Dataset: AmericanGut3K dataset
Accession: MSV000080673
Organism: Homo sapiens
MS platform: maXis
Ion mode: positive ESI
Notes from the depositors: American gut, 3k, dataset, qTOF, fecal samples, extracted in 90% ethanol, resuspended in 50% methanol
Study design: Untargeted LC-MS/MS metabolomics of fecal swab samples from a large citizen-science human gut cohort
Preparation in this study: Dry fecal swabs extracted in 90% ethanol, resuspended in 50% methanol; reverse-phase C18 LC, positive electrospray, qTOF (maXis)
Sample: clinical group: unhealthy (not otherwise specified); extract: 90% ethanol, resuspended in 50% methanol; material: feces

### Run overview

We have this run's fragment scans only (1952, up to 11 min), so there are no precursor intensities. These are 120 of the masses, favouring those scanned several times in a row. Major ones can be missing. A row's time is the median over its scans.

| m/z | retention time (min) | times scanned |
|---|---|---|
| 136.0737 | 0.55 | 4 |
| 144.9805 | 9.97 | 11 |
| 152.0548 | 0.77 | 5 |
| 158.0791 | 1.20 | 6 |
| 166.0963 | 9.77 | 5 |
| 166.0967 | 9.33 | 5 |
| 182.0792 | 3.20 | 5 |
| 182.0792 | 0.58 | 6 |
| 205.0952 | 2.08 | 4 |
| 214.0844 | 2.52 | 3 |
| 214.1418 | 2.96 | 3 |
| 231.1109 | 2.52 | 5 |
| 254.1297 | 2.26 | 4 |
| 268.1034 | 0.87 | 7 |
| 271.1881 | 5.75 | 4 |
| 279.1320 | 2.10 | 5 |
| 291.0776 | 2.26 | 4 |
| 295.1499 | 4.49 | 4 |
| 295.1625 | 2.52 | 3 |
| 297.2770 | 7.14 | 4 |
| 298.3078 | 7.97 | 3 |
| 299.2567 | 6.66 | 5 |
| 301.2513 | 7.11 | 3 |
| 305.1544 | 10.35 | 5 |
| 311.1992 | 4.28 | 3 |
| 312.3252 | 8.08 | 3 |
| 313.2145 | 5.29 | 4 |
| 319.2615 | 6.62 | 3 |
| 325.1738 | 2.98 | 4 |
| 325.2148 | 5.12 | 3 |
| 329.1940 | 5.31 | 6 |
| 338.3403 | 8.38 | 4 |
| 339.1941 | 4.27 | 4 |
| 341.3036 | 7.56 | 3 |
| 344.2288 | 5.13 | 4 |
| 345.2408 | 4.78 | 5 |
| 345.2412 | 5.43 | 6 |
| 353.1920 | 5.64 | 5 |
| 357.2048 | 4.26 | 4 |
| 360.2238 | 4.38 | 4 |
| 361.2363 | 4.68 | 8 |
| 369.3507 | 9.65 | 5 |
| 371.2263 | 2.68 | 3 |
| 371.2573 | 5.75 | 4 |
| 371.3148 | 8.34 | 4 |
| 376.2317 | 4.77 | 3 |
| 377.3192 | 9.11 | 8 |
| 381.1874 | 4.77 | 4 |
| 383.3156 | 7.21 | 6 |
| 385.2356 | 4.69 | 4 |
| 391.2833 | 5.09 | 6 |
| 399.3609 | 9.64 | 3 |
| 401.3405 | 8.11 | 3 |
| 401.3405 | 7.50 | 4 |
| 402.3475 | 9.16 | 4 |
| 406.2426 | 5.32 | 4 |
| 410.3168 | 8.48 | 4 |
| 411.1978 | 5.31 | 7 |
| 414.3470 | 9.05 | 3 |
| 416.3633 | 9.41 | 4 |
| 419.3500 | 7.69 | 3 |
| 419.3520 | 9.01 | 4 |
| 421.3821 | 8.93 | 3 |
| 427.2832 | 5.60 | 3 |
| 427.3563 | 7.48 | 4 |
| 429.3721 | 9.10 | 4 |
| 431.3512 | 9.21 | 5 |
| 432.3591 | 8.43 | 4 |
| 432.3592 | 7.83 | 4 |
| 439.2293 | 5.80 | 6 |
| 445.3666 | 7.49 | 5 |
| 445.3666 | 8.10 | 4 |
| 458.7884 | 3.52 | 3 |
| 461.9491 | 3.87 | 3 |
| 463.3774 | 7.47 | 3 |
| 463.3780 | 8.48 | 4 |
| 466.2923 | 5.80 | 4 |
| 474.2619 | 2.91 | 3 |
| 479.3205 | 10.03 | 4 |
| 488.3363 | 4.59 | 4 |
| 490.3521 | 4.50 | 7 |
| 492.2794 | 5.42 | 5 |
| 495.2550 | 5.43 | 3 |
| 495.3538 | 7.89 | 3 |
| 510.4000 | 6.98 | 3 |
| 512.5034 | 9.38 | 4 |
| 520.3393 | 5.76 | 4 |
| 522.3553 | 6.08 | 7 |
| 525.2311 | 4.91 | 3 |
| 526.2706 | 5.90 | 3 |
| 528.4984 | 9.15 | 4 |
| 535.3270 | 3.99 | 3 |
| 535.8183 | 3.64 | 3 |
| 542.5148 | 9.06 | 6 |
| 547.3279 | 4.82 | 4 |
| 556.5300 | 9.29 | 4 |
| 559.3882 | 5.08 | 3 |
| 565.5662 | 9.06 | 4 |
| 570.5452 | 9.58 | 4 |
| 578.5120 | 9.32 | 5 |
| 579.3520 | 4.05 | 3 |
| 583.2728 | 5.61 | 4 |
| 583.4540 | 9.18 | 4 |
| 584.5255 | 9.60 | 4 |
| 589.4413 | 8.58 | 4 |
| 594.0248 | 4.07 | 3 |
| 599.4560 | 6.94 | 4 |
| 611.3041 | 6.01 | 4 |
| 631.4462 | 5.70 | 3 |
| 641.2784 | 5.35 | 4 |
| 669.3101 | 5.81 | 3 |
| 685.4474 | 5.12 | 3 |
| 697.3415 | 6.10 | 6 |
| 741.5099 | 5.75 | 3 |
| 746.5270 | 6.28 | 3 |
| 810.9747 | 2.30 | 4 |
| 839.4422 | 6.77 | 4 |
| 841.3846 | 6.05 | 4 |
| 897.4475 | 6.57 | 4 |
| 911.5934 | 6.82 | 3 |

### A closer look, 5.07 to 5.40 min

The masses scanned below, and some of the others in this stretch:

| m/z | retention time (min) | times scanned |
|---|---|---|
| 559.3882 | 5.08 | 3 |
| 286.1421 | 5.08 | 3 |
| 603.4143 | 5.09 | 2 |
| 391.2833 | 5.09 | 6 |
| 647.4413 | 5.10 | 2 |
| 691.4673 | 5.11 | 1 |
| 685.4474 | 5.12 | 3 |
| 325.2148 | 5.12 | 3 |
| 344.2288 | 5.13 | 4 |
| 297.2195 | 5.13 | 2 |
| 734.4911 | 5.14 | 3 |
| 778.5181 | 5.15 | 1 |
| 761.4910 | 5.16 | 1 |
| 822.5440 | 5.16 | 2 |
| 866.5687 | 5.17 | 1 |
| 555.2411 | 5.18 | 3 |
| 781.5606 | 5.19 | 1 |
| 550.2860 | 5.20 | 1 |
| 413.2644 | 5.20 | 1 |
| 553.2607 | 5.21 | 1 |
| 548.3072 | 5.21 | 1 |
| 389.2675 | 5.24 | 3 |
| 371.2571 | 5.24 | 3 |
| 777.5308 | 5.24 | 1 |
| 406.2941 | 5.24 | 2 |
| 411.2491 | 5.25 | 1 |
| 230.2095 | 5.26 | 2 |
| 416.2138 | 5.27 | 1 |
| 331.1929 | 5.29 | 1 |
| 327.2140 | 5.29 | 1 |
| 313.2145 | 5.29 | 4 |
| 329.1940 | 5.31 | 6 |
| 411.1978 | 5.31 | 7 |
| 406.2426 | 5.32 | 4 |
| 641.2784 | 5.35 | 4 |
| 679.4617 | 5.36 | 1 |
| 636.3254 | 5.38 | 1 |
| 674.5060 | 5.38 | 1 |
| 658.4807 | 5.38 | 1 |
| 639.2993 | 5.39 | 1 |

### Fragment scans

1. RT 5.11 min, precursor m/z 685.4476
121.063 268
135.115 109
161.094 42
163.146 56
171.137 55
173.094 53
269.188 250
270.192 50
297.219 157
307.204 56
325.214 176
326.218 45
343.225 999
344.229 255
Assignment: Composition C44H61O6+; not identified further. Estimated probability 0.93. Class: Steroids and steroid derivatives.
Assigned peaks:
  121.063 = C8H9O+
  135.115 = C10H15+
  161.094 = C11H13O+
  163.146 = C12H19+
  171.137 = C10H19O2+
  173.094 = C12H13O+
  269.188 = C19H25O+
  297.219 = C21H29O+
  307.204 = C22H27O+
  325.214 = C22H29O2+
  343.225 = C22H31O3+

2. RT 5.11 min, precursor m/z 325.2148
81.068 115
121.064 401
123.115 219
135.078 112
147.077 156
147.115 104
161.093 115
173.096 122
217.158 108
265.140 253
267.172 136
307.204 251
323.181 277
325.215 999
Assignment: Composition C22H29O2+; not identified further. Estimated probability 1.00. Class: Steroids and steroid derivatives.
Possible structures (probability):
  3-oxo-23,24-bisnorchola-1,4-dien-22-oate, CC(C(=O)O)C1CCC2C3CCC4=CC(=O)C=CC4(C)C3CCC12C as [M+H-H2O]+: 0.11
  CC12C=CC(=O)C=C1CCC1C2CCC2(C)C1CCC21CCC1=O as [M+H]+: 0.06
  something else: 0.83
Assigned peaks:
  81.068 = C6H9+
  121.064 = C8H9O+
  123.115 = C9H15+
  135.078 = C9H11O+
  147.115 = C11H15+
  161.093 = C11H13O+
  173.096 = C12H13O+
  217.158 = C15H21O+
  267.172 = C19H23O+ (loss of C3H6O)
  307.204 = C22H27O+ (loss of H2O)
  325.215 = C22H29O2+ precursor

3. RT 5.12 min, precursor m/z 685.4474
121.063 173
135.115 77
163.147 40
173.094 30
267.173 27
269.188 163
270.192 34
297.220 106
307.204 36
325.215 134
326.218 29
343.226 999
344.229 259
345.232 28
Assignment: Composition C44H61O6+; not identified further. Estimated probability 0.93. Class: Steroids and steroid derivatives.
Assigned peaks:
  121.063 = C8H9O+
  135.115 = C10H15+
  163.147 = C12H19+
  269.188 = C19H25O+
  297.220 = C21H29O+
  325.215 = C22H29O2+
  343.226 = C22H31O3+

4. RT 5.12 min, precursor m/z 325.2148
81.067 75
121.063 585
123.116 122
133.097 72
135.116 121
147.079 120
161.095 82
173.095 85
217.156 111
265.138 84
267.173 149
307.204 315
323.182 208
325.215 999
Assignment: Composition C22H29O2+; not identified further. Estimated probability 1.00. Class: Steroids and steroid derivatives.
Possible structures (probability):
  3-oxo-23,24-bisnorchola-1,4-dien-22-oate, CC(C(=O)O)C1CCC2C3CCC4=CC(=O)C=CC4(C)C3CCC12C as [M+H-H2O]+: 0.11
  CC12C=CC(=O)C=C1CCC1C2CCC2(C)C1CCC21CCC1=O as [M+H]+: 0.06
  something else: 0.83
Assigned peaks:
  121.063 = C8H9O+
  123.116 = C9H15+
  135.116 = C10H15+
  147.079 = C10H11O+
  161.095 = C11H13O+
  173.095 = C12H13O+
  217.156 = C15H21O+
  267.173 = C19H23O+ (loss of C3H6O)
  307.204 = C22H27O+ (loss of H2O)
  325.215 = C22H29O2+ precursor

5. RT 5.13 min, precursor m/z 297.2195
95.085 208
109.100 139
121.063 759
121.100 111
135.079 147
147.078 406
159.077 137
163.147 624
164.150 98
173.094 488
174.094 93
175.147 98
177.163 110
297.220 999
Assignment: Composition C21H29O+; not identified further. Estimated probability 1.00. Class: Steroids and steroid derivatives.
Assigned peaks:
  95.085 = C7H11+
  109.100 = C8H13+
  121.063 = C8H9O+
  121.100 = C9H13+
  135.079 = C9H11O+
  147.078 = C10H11O+
  163.147 = C12H19+
  173.094 = C12H13O+
  175.147 = C13H19+
  177.163 = C13H21+
  297.220 = C21H29O+ precursor

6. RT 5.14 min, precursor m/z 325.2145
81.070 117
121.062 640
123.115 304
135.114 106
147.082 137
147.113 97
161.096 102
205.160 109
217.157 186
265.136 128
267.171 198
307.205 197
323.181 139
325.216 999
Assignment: Composition C22H29O2+; not identified further. Estimated probability 1.00. Class: Steroids and steroid derivatives.
Assigned peaks:
  81.070 = C6H9+
  121.062 = C8H9O+
  123.115 = C9H15+
  135.114 = C10H15+
  161.096 = C11H13O+
  217.157 = C15H21O+
  267.171 = C19H23O+ (loss of C3H6O)
  307.205 = C22H27O+ (loss of H2O)
  325.216 = C22H29O2+ precursor

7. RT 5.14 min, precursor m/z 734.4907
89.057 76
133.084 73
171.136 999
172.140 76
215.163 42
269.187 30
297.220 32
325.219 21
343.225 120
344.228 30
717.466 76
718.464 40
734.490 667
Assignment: Likely CCCCCCCC(=O)OCCOCCOCCOCCOCCOCCOCCOCCOCCOCCOCCOCCOCCO (C34H68O15, [M+NH4]+). Estimated probability 0.73. Class: Fatty Acyls.
Possible structures for C34H68O15 [M+NH4]+ (probability):
  CCCCCCCC(=O)OCCOCCOCCOCCOCCOCCOCCOCCOCCOCCOCCOCCOCCO: 0.73
  CCCCC(CC)C(=O)OCCOCCOCCOCCOCCOCCOCCOCCOCCOCCOCCOCCOCCO: 0.04
  something else: 0.23
Assigned peaks:
  89.057 = C4H9O2+ from *CCOCCO
  133.084 = C6H13O3+ from *CCOCCOCCO
  171.136 = C10H19O2+ from *CCOC(=O)CCCCCCC
  215.163 = C12H23O3+ from *CCOCCOC(=O)CCCCCCC
  343.225 = C22H31O3+
  734.490 = C34H72NO15+ precursor

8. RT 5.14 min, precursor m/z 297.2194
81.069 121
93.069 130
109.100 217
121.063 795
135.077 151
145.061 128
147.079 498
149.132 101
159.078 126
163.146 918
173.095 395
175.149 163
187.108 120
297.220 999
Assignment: Composition C21H29O+; not identified further. Estimated probability 1.00. Class: Steroids and steroid derivatives.
Possible structures (probability):
  CCC1(O)CCC2C3CCC4=CC(=O)C=CC4(C)C3CCC21C as [M+H-H2O]+: 0.11
  CC=C1CCC2C3CCC4=CC(=O)C=CC4(C)C3CCC12C as [M+H]+: 0.07
  17beta-Hydroxy-7alpha,17-dimethylandrosta-1,4-dien-3-one, CC1CC2=CC(=O)C=CC2(C)C2CCC3(C)C(CCC3(C)O)C12 as [M+H-H2O]+: 0.05
  something else: 0.77
Assigned peaks:
  81.069 = C6H9+
  93.069 = C7H9+
  109.100 = C8H13+
  121.063 = C8H9O+
  147.079 = C10H11O+
  149.132 = C11H17+
  159.078 = C11H11O+
  163.146 = C12H19+
  173.095 = C12H13O+
  187.108 = C13H15O+
  297.220 = C21H29O+ precursor

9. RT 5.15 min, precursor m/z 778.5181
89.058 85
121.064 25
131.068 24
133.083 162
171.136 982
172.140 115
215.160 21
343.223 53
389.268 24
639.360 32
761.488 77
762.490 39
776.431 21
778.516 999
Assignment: Likely CCCCCCCC(=O)OCCOCCOCCOCCOCCOCCOCCOCCOCCOCCOCCOCCOCCOCCO (C36H72O16, [M+NH4]+). Estimated probability 0.70. Class: Fatty Acyls.
Possible structures for C36H72O16 [M+NH4]+ (probability):
  CCCCCCCC(=O)OCCOCCOCCOCCOCCOCCOCCOCCOCCOCCOCCOCCOCCOCCO: 0.70
  CCCCC(CC)C(=O)OCCOCCOCCOCCOCCOCCOCCOCCOCCOCCOCCOCCOCCOCCO: 0.04
  something else: 0.26
Assigned peaks:
  89.058 = C4H9O2+ from *CCOCCO
  133.083 = C6H13O3+ from *CCOCCOCCO
  171.136 = C10H19O2+ from *CCOC(=O)CCCCCCC
  343.223 = C22H31O3+
  761.488 = C36H73O16+ (loss of NH3)
  778.516 = C36H76NO16+ precursor

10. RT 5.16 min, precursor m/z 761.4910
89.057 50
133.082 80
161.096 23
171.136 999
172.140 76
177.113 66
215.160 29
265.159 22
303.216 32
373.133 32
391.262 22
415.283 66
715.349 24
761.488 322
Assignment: Elutes with scan 9, and the two masses fit one molecule, C36H72O16, as [M+NH4]+ there and [M+H]+ here. [M+H]+ of C36H72O16; best candidate, uncertain: CCCCCCCC(=O)OCCOCCOCCOCCOCCOCCOCCOCCOCCOCCOCCOCCOCCOCCO. Estimated probability 0.66. Class: Fatty Acyls.
Possible structures for C36H72O16 [M+H]+ (probability):
  CCCCCCCC(=O)OCCOCCOCCOCCOCCOCCOCCOCCOCCOCCOCCOCCOCCOCCO: 0.66
  CCCCC(CC)C(=O)OCCOCCOCCOCCOCCOCCOCCOCCOCCOCCOCCOCCOCCOCCO: 0.06
  something else: 0.28
Assigned peaks:
  171.136 = C10H19O2+
  415.283 = C26H39O4+
  761.488 = C36H73O16+ precursor

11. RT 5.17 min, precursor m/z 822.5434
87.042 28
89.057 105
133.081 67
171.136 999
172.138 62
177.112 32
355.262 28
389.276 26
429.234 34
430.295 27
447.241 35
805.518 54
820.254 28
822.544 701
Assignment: [M+NH4]+ of C38H76O17; best candidate, uncertain: CCCCCCCC(=O)OCCOCCOCCOCCOCCOCCOCCOCCOCCOCCOCCOCCOCCOCCOCCO. Estimated probability 0.70. Class: Fatty Acyls.
Possible structures for C38H76O17 [M+NH4]+ (probability):
  CCCCCCCC(=O)OCCOCCOCCOCCOCCOCCOCCOCCOCCOCCOCCOCCOCCOCCOCCO: 0.70
  CCCCC(CC)C(=O)OCCOCCOCCOCCOCCOCCOCCOCCOCCOCCOCCOCCOCCOCCOCCO: 0.04
  something else: 0.26
Assigned peaks:
  171.136 = C10H19O2+
  805.518 = C38H77O17+ (loss of NH3)
  822.544 = C38H80NO17+ precursor

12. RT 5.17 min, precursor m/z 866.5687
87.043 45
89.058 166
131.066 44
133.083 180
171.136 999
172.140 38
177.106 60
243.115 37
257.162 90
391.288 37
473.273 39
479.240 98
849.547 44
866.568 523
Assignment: [M+NH4]+ of C40H80O18; best candidate, uncertain: CCCCCCCC(=O)OCCOCCOCCOCCOCCOCCOCCOCCOCCOCCOCCOCCOCCOCCOCCOCCO. A better scan would help confirm this. Estimated probability 0.55.
Possible structures for C40H80O18 [M+NH4]+ (probability):
  CCCCCCCC(=O)OCCOCCOCCOCCOCCOCCOCCOCCOCCOCCOCCOCCOCCOCCOCCOCCO: 0.55
  something else: 0.45
Assigned peaks:
  87.043 = C4H7O2+
  89.058 = C4H9O2+
  133.083 = C6H13O3+
  171.136 = C10H19O2+
  866.568 = C40H84NO18+ precursor

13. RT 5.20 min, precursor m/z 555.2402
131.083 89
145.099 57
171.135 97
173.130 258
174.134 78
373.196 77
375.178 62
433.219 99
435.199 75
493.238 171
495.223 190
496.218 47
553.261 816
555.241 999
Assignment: Tentative composition C25H40NaO12+. Another ion of the same compound would help confirm this. Estimated probability 0.75.
Assigned peaks:
  171.135 = C10H19O2+
  375.178 = C19H28NaO6+
  493.238 = C24H38NaO9+ (loss of CH2O3)
  495.223 = C25H35O10+
  555.241 = C25H40NaO12+ precursor

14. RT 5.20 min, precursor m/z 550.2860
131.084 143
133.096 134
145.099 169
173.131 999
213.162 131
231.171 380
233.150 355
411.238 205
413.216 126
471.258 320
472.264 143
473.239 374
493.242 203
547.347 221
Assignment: Tentative composition C25H44NO12+. A better scan would help confirm this. Estimated probability 0.79.
Assigned peaks:
  131.084 = C10H11+
  145.099 = C11H13+
  173.131 = C13H17+
  213.162 = C16H21+
  231.171 = C16H23O+
  233.150 = C15H21O2+
  411.238 = C22H35O7+
  413.216 = C21H33O8+
  471.258 = C24H39O9+ (loss of CH5NO3)
  473.239 = C23H37O10+ (loss of C2H7NO2)

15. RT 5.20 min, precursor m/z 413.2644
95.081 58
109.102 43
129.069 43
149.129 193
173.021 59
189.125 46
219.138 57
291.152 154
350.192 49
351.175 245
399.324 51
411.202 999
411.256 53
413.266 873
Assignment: Tentative composition C24H38NaO4+. A better scan would help confirm this.

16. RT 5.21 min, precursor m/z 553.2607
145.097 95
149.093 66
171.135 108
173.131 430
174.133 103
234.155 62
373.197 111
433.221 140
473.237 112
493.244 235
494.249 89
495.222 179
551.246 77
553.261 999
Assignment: Tentative composition C26H42NaO11+. Estimated probability 0.51.
Assigned peaks:
  149.093 = C8H14NaO+
  171.135 = C10H19O2+
  173.131 = C13H17+
  373.197 = C20H30NaO5+
  493.244 = C26H37O9+
  553.261 = C26H42NaO11+ precursor

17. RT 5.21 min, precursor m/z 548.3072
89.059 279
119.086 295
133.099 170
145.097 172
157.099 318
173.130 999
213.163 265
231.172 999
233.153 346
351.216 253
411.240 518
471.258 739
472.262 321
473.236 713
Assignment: Tentative composition C26H46NO11+. Another ion of the same compound would help confirm this. Estimated probability 0.76.
Assigned peaks:
  89.059 = C4H9O2+
  119.086 = C9H11+
  133.099 = C10H13+
  157.099 = C12H13+
  173.130 = C13H17+
  213.163 = C16H21+
  231.172 = C16H23O+
  233.153 = C15H21O2+
  351.216 = C20H31O5+
  471.258 = C24H39O9+ (loss of C2H7NO2)
  473.236 = C23H37O10+ (loss of C3H9NO)

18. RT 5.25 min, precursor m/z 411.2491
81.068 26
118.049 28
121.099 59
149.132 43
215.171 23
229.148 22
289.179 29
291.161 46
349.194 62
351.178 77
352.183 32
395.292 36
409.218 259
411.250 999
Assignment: Tentative composition C24H36NaO4+. A better scan would help confirm this.

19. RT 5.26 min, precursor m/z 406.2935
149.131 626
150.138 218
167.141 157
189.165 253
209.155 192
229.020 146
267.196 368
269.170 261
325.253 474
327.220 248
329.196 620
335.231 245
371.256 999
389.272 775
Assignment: Tentative composition C24H40NO4+. Estimated probability 0.84.
Assigned peaks:
  149.131 = C11H17+
  167.141 = C11H19O+
  267.196 = C16H27O3+
  269.170 = C15H25O4+
  325.253 = C23H33O+
  335.231 = C24H31O+
  371.256 = C24H35O3+ (loss of H2O + NH3)

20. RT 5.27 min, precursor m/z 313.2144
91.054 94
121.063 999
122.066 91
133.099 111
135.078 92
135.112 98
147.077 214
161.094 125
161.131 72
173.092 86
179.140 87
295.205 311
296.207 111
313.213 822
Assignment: Composition C21H29O2+; not identified further. Estimated probability 1.00.
Assigned peaks:
  91.054 = C7H7+
  121.063 = C8H9O+
  133.099 = C10H13+
  135.078 = C9H11O+
  147.077 = C10H11O+
  161.094 = C11H13O+
  161.131 = C12H17+
  179.140 = C12H19O+
  295.205 = C21H27O+ (loss of H2O)
  313.213 = C21H29O2+ precursor

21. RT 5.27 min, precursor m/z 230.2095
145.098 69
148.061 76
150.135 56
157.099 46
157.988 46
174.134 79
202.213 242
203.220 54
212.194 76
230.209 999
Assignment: Tentative composition C13H28NO2+.

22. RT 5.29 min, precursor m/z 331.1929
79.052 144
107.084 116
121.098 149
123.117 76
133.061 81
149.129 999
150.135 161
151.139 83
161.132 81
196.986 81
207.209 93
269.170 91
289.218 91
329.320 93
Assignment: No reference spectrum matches. No confident formula. Low-mass fragments fit 123.117 C9H15+.

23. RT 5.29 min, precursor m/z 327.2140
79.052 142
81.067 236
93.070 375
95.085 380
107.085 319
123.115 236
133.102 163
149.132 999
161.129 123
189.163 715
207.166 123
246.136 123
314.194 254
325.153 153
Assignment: C18H31O5+; most likely C18H30O5 as [M+H]+. No structure assigned. Estimated probability 0.89.
Assigned peaks:
  79.052 = C6H7+
  93.070 = C7H9+
  95.085 = C7H11+
  107.085 = C8H11+
  123.115 = C9H15+
  133.102 = C10H13+
  149.132 = C11H17+
  189.163 = C14H21+

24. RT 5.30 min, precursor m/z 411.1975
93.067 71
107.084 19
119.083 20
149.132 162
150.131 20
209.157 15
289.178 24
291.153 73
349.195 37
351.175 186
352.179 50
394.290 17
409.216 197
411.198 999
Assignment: C19H32NaO8+; most likely C19H32O8 as [M+Na]+. No structure assigned. Estimated probability 0.94. Class: Carboxylic acids and derivatives.
Assigned peaks:
  149.132 = C11H17+
  291.153 = C15H24NaO4+
  349.195 = C18H30NaO5+ (loss of CH2O3)
  351.175 = C17H28NaO6+ (loss of C2H4O2)
  411.198 = C19H32NaO8+ precursor

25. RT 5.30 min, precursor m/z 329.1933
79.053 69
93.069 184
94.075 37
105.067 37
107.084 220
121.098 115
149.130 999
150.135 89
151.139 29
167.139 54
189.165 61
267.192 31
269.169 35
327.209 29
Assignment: C17H29O6+; most likely C17H28O6 as [M+H]+. No structure assigned. Estimated probability 0.88. Class: Carboxylic acids and derivatives.
Assigned peaks:
  79.053 = C6H7+
  93.069 = C7H9+
  107.084 = C8H11+
  149.130 = C11H17+

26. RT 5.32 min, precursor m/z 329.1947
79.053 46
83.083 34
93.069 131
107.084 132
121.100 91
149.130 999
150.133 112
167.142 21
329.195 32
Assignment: C17H29O6+; most likely C17H28O6 as [M+H]+. No structure assigned. Estimated probability 0.90. Class: Carboxylic acids and derivatives.
Assigned peaks:
  79.053 = C6H7+
  93.069 = C7H9+
  107.084 = C8H11+
  121.100 = C9H13+
  149.130 = C11H17+
  329.195 = C17H29O6+ precursor

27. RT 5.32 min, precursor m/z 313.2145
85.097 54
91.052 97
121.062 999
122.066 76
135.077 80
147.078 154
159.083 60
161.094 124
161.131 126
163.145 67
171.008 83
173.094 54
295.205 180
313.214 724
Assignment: C21H29O2+; most likely C21H28O2 as [M+H]+. No structure assigned. Estimated probability 0.88.
Possible structures for C21H28O2 [M+H]+ (probability):
  Delta(1)-progesterone, CC(=O)C1CCC2C3CCC4=CC(=O)C=CC4(C)C3CCC12C: 0.48
  CCCC12CCC3C(CCC4=CC(=O)C=CC43C)C1CCC2=O: 0.05
  18-hydroxypregna-1,4,20-trien-3-one, C=CC1CCC2C3CCC4=CC(=O)C=CC4(C)C3CCC12CO: 0.05
  something else: 0.42
Assigned peaks:
  91.052 = C7H7+
  121.062 = C8H9O+
  147.078 = C10H11O+
  161.094 = C11H13O+
  161.131 = C12H17+
  163.145 = C12H19+
  173.094 = C12H13O+
  295.205 = C21H27O+ (loss of H2O)
  313.214 = C21H29O2+ precursor

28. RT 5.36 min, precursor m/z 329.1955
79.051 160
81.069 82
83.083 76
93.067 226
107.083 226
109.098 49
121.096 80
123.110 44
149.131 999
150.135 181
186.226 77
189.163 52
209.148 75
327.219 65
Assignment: C17H29O6+; most likely C17H28O6 as [M+H]+. No structure assigned. A better scan would help confirm this. Estimated probability 0.73.
Assigned peaks:
  81.069 = C6H9+
  149.131 = C11H17+
  189.163 = C14H21+

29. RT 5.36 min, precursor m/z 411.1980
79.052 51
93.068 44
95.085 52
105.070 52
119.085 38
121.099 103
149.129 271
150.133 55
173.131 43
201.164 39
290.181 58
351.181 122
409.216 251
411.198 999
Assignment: Composition C19H32NaO8+; not identified further. A better scan would help confirm this. Estimated probability 0.94.
Assigned peaks:
  95.085 = C7H11+
  105.070 = C8H9+
  119.085 = C9H11+
  201.164 = C15H21+
  411.198 = C19H32NaO8+ precursor

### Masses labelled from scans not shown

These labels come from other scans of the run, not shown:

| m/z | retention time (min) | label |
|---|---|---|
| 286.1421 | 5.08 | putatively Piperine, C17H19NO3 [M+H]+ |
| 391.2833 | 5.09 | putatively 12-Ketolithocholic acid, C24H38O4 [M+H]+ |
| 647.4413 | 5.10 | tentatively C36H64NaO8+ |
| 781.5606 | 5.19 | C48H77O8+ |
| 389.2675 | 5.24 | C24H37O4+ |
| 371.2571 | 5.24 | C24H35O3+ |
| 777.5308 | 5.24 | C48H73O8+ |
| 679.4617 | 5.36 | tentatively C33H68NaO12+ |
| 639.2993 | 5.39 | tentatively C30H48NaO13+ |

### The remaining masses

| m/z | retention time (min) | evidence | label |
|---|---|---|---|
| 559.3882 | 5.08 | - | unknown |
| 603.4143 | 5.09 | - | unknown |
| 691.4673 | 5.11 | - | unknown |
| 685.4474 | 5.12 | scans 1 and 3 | C44H61O6+ |
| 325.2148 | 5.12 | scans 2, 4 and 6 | C22H29O2+ |
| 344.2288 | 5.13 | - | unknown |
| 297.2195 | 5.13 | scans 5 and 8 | C21H29O+ |
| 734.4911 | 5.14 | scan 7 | likely CCCCCCCC(=O)OCCOCCOCCOCCOCCOCCOCCOCCOCCOCCOCCOCCOCCO, C34H68O15 [M+NH4]+, usually a lab contaminant |
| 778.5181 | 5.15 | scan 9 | likely CCCCCCCC(=O)OCCOCCOCCOCCOCCOCCOCCOCCOCCOCCOCCOCCOCCOCCO, C36H72O16 [M+NH4]+, usually a lab contaminant |
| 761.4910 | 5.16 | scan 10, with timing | probably [M+H]+ of the molecule that gives 778.5181 (C36H72O16), usually a lab contaminant |
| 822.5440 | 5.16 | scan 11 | tentatively CCCCCCCC(=O)OCCOCCOCCOCCOCCOCCOCCOCCOCCOCCOCCOCCOCCOCCOCCO, C38H76O17 [M+NH4]+, usually a lab contaminant |
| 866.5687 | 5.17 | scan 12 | tentatively CCCCCCCC(=O)OCCOCCOCCOCCOCCOCCOCCOCCOCCOCCOCCOCCOCCOCCOCCOCCO, C40H80O18 [M+NH4]+, usually a lab contaminant |
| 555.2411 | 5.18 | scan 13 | tentatively C25H40NaO12+ |
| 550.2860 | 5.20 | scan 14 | tentatively C25H44NO12+ |
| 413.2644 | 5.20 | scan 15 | tentatively C24H38NaO4+ |
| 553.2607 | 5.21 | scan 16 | tentatively C26H42NaO11+ |
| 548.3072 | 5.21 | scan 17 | tentatively C26H46NO11+ |
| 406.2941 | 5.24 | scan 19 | tentatively C24H40NO4+ |
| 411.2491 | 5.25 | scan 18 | tentatively C24H36NaO4+ |
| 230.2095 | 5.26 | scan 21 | tentatively C13H28NO2+ |
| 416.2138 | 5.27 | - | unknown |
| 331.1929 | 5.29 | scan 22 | unknown |
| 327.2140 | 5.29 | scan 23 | probably C18H30O5 [M+H]+ |
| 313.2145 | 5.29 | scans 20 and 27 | probably C21H28O2 [M+H]+ |
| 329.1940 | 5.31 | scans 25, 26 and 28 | probably C17H28O6 [M+H]+ |
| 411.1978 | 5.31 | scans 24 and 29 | probably C19H32O8 [M+Na]+ |
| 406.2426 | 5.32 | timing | probably [M+NH4]+ of the molecule that gives 411.1978 (C19H32O8) |
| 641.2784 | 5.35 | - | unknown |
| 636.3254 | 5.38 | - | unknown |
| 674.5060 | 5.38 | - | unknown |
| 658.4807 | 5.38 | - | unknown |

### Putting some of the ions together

- At 5.15 min, 2 masses probably come from one molecule, likely CCCCCCCC(=O)OCCOCCOCCOCCOCCOCCOCCOCCOCCOCCOCCOCCOCCOCCO (C36H72O16), usually a lab contaminant: 778.5181 [M+NH4]+ and 761.4910 [M+H]+.
- At 5.31 min, 2 masses probably come from one molecule, C19H32O8: 411.1978 [M+Na]+ and 406.2426 [M+NH4]+.